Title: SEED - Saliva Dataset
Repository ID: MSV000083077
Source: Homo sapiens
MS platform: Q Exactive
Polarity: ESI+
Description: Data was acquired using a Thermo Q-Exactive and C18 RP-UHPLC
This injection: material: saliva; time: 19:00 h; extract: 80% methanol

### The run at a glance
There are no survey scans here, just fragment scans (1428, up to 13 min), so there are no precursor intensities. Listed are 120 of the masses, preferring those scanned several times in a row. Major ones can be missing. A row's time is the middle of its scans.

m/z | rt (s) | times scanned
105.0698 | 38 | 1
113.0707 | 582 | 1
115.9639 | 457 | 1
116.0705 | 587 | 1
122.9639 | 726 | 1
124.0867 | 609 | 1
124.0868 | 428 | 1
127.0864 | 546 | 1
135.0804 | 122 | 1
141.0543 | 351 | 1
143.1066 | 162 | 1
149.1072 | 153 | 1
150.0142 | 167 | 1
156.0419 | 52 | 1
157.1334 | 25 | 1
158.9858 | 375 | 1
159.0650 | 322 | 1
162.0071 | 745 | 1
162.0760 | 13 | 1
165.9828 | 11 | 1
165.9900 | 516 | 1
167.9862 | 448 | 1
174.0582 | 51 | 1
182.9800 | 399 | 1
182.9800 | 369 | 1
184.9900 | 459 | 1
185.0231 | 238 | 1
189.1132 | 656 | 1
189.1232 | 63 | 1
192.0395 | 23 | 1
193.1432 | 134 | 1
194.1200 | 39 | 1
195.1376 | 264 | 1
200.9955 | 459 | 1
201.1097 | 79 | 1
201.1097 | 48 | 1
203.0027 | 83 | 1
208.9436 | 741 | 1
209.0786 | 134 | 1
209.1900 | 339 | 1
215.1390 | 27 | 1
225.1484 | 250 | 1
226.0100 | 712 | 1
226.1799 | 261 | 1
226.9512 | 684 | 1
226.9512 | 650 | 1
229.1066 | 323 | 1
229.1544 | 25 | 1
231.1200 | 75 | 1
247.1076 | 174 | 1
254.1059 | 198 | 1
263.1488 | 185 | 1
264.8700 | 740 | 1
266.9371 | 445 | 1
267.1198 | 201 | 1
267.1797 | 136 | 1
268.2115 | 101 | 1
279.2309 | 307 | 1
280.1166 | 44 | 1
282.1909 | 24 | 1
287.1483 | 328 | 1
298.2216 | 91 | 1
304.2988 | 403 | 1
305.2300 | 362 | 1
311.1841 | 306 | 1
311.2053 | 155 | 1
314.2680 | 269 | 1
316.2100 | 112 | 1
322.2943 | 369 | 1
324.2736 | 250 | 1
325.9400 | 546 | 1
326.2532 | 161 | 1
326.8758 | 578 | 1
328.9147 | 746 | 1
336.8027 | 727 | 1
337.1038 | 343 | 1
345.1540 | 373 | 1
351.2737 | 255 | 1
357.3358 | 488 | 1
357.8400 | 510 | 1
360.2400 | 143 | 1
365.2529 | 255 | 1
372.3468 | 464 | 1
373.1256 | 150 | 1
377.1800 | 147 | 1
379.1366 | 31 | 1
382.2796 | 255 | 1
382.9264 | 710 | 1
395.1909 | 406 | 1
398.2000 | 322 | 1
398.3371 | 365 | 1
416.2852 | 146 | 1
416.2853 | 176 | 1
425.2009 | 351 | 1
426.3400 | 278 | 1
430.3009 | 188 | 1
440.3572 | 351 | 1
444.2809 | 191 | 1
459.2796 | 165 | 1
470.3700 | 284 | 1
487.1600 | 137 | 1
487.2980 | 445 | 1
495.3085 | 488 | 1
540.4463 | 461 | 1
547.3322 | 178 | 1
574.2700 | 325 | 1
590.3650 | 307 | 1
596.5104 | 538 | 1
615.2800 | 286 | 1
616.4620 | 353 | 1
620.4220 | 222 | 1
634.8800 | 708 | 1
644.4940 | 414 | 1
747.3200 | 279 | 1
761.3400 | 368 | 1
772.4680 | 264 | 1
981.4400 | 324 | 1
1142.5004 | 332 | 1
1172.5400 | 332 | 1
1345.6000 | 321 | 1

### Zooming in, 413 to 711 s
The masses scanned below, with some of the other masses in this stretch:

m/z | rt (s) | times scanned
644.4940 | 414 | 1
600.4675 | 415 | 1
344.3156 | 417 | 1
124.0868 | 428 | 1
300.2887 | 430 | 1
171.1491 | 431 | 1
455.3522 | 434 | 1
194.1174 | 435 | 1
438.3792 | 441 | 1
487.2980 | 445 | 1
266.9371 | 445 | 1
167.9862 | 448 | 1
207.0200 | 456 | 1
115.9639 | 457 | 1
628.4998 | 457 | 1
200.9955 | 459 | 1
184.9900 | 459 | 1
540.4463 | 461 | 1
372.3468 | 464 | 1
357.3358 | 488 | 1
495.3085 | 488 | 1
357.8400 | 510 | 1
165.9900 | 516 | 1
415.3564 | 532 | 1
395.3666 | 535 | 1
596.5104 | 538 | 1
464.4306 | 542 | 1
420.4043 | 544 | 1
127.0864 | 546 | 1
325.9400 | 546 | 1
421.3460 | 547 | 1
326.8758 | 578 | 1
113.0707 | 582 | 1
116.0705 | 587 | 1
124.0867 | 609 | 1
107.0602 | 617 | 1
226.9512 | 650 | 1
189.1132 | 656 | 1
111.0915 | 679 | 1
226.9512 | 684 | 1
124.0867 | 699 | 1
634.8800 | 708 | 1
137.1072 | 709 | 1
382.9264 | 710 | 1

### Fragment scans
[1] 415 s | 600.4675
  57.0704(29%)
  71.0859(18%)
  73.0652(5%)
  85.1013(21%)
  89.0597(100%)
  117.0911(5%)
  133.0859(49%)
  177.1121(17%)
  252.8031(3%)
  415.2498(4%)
C30H62O10, seen as [M+NH4]+. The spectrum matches Polidocanol, CCCCCCCCCCCCOCCOCCOCCOCCOCCOCCOCCOCCOCCO (MSI level 2). Branching and double-bond position are not determined by this spectrum.
Peaks:
- 177.1121 C8H17O4+
- 133.0859 C6H13O3+
- 117.0911 C6H13O2+
- 89.0597 C4H9O2+
- 85.1013 C6H13+
- 73.0652 C4H9O+
- 71.0859 C5H11+
- 57.0704 C4H9+

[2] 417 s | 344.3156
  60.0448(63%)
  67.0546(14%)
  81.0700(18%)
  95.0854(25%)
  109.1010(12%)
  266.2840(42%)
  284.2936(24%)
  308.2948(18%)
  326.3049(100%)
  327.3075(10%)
[M+H]+ of Cer 20:0;O2, C20H41NO3. (p = 0.92).
Peaks:
- 326.3049 C20H40NO2+ (H2O lost)
- 308.2948 C20H38NO+ (2 H2O lost)
- 266.2840 C18H36N+ (C2H6O3 lost)
- 109.1010 C8H13+
- 95.0854 C7H11+
- 81.0700 C6H9+
- 67.0546 C5H7+
- 60.0448 C2H6NO+

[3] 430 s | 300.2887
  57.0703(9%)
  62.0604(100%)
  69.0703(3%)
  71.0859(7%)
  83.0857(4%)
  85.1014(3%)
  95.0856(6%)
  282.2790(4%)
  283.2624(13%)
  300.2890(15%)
Palmitoylethanolamide, C18H37NO2, [M+H]+, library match (level 2). SMILES CCCCCCCCCCCCCCCC(=O)NCCO In shorthand, NAE 16:0. The spectrum does not place double bonds or branches.
Peaks:
- 300.2890 C18H38NO2+ (precursor)
- 283.2624 C18H35O2+ (NH3 lost)
- 282.2790 C18H36NO+ (H2O lost)
- 95.0856 C7H11+
- 85.1014 C6H13+
- 83.0857 C6H11+
- 71.0859 C5H11+
- 69.0703 C5H9+
- 62.0604 C2H8NO+
- 57.0703 C4H9+

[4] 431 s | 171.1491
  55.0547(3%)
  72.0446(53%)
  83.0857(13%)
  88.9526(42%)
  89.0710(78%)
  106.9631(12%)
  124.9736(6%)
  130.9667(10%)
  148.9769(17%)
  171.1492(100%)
Ion formula C9H19N2O+; adduct and structure open. (p = 0.96).
Peaks:
- 171.1492 C9H19N2O+ (precursor)
- 89.0710 C3H9N2O+ (C6H10 lost)
- 83.0857 C6H11+ (C3H8N2O lost)
- 72.0446 C3H6NO+ (C6H13N lost)
- 55.0547 C4H7+ (C5H12N2O lost)
Possible structures for C9H18N2O [M+H]+ (probability):
- 3-Cyclohexyl-1,1-dimethylurea, CN(C)C(=O)NC1CCCCC1 (37%)
- none of these (63%)

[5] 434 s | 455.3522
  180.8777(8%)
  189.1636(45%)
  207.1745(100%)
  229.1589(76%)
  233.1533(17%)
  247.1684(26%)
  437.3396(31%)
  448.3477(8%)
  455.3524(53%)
Ion formula C30H47O3+; adduct and structure open. (p = 1.00).
Peaks:
- 455.3524 C30H47O3+ (precursor)
- 247.1684 C16H23O2+
- 233.1533 C15H21O2+
- 229.1589 C16H21O+
- 207.1745 C14H23O+
- 189.1636 C14H21+

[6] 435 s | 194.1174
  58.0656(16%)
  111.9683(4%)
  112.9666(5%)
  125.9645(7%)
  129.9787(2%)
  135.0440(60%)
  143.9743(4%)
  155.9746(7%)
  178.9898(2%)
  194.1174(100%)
Ion formula C11H16NO2+; adduct and structure open. (p = 0.97).
Peaks:
- 194.1174 C11H16NO2+ (precursor)
- 135.0440 C8H7O2+ (C3H9N lost)
- 58.0656 C3H8N+ (C8H8O2 lost)

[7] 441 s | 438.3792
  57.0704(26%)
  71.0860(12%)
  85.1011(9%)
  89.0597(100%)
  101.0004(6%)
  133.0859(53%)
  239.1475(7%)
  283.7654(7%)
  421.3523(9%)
Ion C23H52NO6+, likely [M+NH4]+ of C23H48O6; structure open. (p = 0.96). Likely class: Organooxygen compounds.
Peaks:
- 421.3523 C23H49O6+ (NH3 lost)
- 85.1011 C6H13+
- 71.0860 C5H11+
- 57.0704 C4H9+

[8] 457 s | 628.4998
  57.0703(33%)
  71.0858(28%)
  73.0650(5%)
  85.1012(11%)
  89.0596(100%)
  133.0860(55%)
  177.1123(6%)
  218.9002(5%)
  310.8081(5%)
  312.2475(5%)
Ion C32H70NO10+, likely [M+NH4]+ of C32H66O10; structure open. (p = 0.95).
Peaks:
- 177.1123 C8H17O4+
- 133.0860 C6H13O3+
- 89.0596 C4H9O2+
- 85.1012 C6H13+
- 73.0650 C4H9O+
- 71.0858 C5H11+
- 57.0703 C4H9+
Possible structures for C32H66O10 [M+NH4]+ (probability):
- CCCCCCCCCCCCCCOCCOCCOCCOCCOCCOCCOCCOCCOCCO (50%)
- none of these (50%)

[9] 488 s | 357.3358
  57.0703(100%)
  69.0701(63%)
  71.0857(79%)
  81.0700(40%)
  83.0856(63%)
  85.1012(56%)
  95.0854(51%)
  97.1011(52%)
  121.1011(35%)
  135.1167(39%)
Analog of 16-hydroxypalmitic acid (O=C(O)CCCCCCCCCCCCCCCO); mass difference +84.0939, +C6H12. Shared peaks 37, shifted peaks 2. So [M+H]+ of C22H44O3. Likely change: C6H12 more (longer chain).
Peaks:
- 135.1167 C10H15+
- 121.1011 C9H13+
- 97.1011 C7H13+
- 95.0854 C7H11+
- 85.1012 C6H13+
- 83.0856 C6H11+
- 81.0700 C6H9+
- 71.0857 C5H11+
- 69.0701 C5H9+
- 57.0703 C4H9+

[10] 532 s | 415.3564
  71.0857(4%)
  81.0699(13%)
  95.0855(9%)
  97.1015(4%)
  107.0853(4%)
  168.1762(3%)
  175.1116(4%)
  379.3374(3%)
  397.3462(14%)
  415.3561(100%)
Ion formula C28H47O2+; adduct and structure open. (p = 1.00).
Peaks:
- 415.3561 C28H47O2+ (precursor)
- 397.3462 C28H45O+ (H2O lost)
- 175.1116 C12H15O+
- 107.0853 C8H11+
- 97.1015 C7H13+
- 95.0855 C7H11+
- 81.0699 C6H9+
- 71.0857 C5H11+

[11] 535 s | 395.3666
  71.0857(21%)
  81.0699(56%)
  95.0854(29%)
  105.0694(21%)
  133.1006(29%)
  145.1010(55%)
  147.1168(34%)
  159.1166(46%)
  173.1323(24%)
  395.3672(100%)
Ion formula C29H47+; adduct and structure open. (p = 0.99). Likely class: Steroids and steroid derivatives.
Peaks:
- 395.3672 C29H47+ (precursor)
- 173.1323 C13H17+
- 159.1166 C12H15+
- 147.1168 C11H15+
- 145.1010 C11H13+
- 133.1006 C10H13+
- 105.0694 C8H9+
- 95.0854 C7H11+
- 81.0699 C6H9+
- 71.0857 C5H11+

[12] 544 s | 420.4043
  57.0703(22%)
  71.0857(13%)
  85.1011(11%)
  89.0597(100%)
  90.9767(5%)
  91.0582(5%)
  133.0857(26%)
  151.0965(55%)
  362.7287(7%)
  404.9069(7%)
Ion C24H54NO4+, likely [M+NH4]+ of C24H50O4; structure open. (p = 0.96).
Peaks:
- 151.0965 C6H15O4+
- 85.1011 C6H13+
- 71.0857 C5H11+
- 57.0703 C4H9+
Possible structures for C24H50O4 [M+NH4]+ (probability):
- 2-[2-(2-octadecoxyethoxy)ethoxy]ethanol, CCCCCCCCCCCCCCCCCCOCCOCCOCCO (46%)
- CC(C)CCCCCCCCCCCCCCCOCCOCCOCCO (in silico) (6%)
- none of these (48%)

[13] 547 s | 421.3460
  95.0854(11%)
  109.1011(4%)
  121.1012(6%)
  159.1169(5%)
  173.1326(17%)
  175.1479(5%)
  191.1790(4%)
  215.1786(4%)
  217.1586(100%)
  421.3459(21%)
Ion formula C30H45O+; adduct and structure open. (p = 0.99).
Peaks:
- 421.3459 C30H45O+ (precursor)
- 217.1586 C15H21O+
- 191.1790 C14H23+
- 175.1479 C13H19+
- 173.1326 C13H17+
- 159.1169 C12H15+
- 121.1012 C9H13+
- 95.0854 C7H11+

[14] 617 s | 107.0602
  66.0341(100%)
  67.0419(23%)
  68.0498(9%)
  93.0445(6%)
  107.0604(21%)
Ion formula C6H7N2+; adduct and structure open. (p = 0.99).
Peaks:
- 107.0604 C6H7N2+ (precursor)
- 93.0445 C5H5N2+ (CH2 lost)
- 68.0498 C4H6N+ (C2HN lost)
- 66.0341 C4H4N+ (C2H3N lost)

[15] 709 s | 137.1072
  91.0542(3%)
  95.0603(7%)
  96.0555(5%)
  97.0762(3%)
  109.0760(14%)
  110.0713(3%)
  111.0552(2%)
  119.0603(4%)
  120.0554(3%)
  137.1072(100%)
Ion formula C8H13N2+; adduct and structure open. (p = 0.98).
Peaks:
- 137.1072 C8H13N2+ (precursor)
- 109.0760 C6H9N2+ (C2H4 lost)
- 97.0762 C5H9N2+ (C3H4 lost)
- 95.0603 C5H7N2+ (C3H6 lost)
- 91.0542 C7H7+ (CH6N2 lost)
Possible structures for C8H12N2 [M+H]+ (probability):
- 2-ethyl-3,5-dimethylpyrazine, CCc1ncc(C)nc1C (14%)
- 2,3,5,6-Tetramethylpyrazine, Cc1nc(C)c(C)nc1C (6%)
- 3-Ethyl-2,5-dimethylpyrazine, CCc1nc(C)cnc1C (6%)
- 2-Isopropyl-5-methylpyrazine, Cc1cnc(C(C)C)cn1 (4%)
- 5-Ethyl-2,3-dimethylpyrazine, CCc1cnc(C)c(C)n1 (3%)
- none of these (67%)

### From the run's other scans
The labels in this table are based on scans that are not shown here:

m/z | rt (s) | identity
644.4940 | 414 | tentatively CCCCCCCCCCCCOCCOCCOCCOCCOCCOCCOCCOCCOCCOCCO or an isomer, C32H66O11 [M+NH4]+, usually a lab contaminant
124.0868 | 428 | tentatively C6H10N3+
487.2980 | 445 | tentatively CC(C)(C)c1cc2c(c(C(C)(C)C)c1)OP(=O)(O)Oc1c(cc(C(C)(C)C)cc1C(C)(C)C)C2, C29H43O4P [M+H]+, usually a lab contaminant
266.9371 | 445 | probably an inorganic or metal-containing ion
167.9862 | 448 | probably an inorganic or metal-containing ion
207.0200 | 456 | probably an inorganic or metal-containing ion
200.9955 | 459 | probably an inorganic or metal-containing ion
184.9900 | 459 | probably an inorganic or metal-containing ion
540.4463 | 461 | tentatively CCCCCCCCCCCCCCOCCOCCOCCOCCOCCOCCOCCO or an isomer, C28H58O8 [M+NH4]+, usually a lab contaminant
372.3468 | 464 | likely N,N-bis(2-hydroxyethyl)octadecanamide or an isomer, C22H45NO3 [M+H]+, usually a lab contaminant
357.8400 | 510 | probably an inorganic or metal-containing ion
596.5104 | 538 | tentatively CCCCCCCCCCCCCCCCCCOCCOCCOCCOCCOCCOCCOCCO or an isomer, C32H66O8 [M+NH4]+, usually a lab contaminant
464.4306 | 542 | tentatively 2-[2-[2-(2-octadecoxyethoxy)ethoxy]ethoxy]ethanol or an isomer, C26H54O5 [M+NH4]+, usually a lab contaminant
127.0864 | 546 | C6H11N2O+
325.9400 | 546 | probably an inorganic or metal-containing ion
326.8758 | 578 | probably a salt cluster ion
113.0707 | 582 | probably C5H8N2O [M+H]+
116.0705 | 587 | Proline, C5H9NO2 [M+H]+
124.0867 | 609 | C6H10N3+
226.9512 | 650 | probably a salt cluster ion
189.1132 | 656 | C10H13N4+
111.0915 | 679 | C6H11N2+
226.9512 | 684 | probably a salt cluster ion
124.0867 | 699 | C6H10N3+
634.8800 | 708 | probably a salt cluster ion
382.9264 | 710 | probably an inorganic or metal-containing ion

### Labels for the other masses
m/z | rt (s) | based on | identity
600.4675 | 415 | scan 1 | putatively Polidocanol or an isomer, C30H62O10 [M+NH4]+, usually a lab contaminant
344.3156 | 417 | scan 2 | Cer 20:0;O2, C20H41NO3 [M+H]+
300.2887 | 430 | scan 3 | putatively Palmitoylethanolamide or an isomer, C18H37NO2 [M+H]+
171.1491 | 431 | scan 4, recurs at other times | C9H19N2O+ (perhaps background, or a peak's tail)
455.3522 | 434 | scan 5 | C30H47O3+
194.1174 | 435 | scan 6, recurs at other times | C11H16NO2+ (perhaps background, or a peak's tail)
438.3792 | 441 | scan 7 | probably C23H48O6 [M+NH4]+
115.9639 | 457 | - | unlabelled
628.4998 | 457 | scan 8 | probably C32H66O10 [M+NH4]+
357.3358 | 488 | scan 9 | probably C22H44O3 [M+H]+
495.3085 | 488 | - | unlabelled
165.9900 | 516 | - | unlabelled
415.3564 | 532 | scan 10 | C28H47O2+
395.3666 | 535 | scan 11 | C29H47+
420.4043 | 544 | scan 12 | probably C24H50O4 [M+NH4]+, in a PEG-type series, so probably a contaminant
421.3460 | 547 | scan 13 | C30H45O+
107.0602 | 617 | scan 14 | C6H7N2+
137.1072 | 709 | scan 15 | C8H13N2+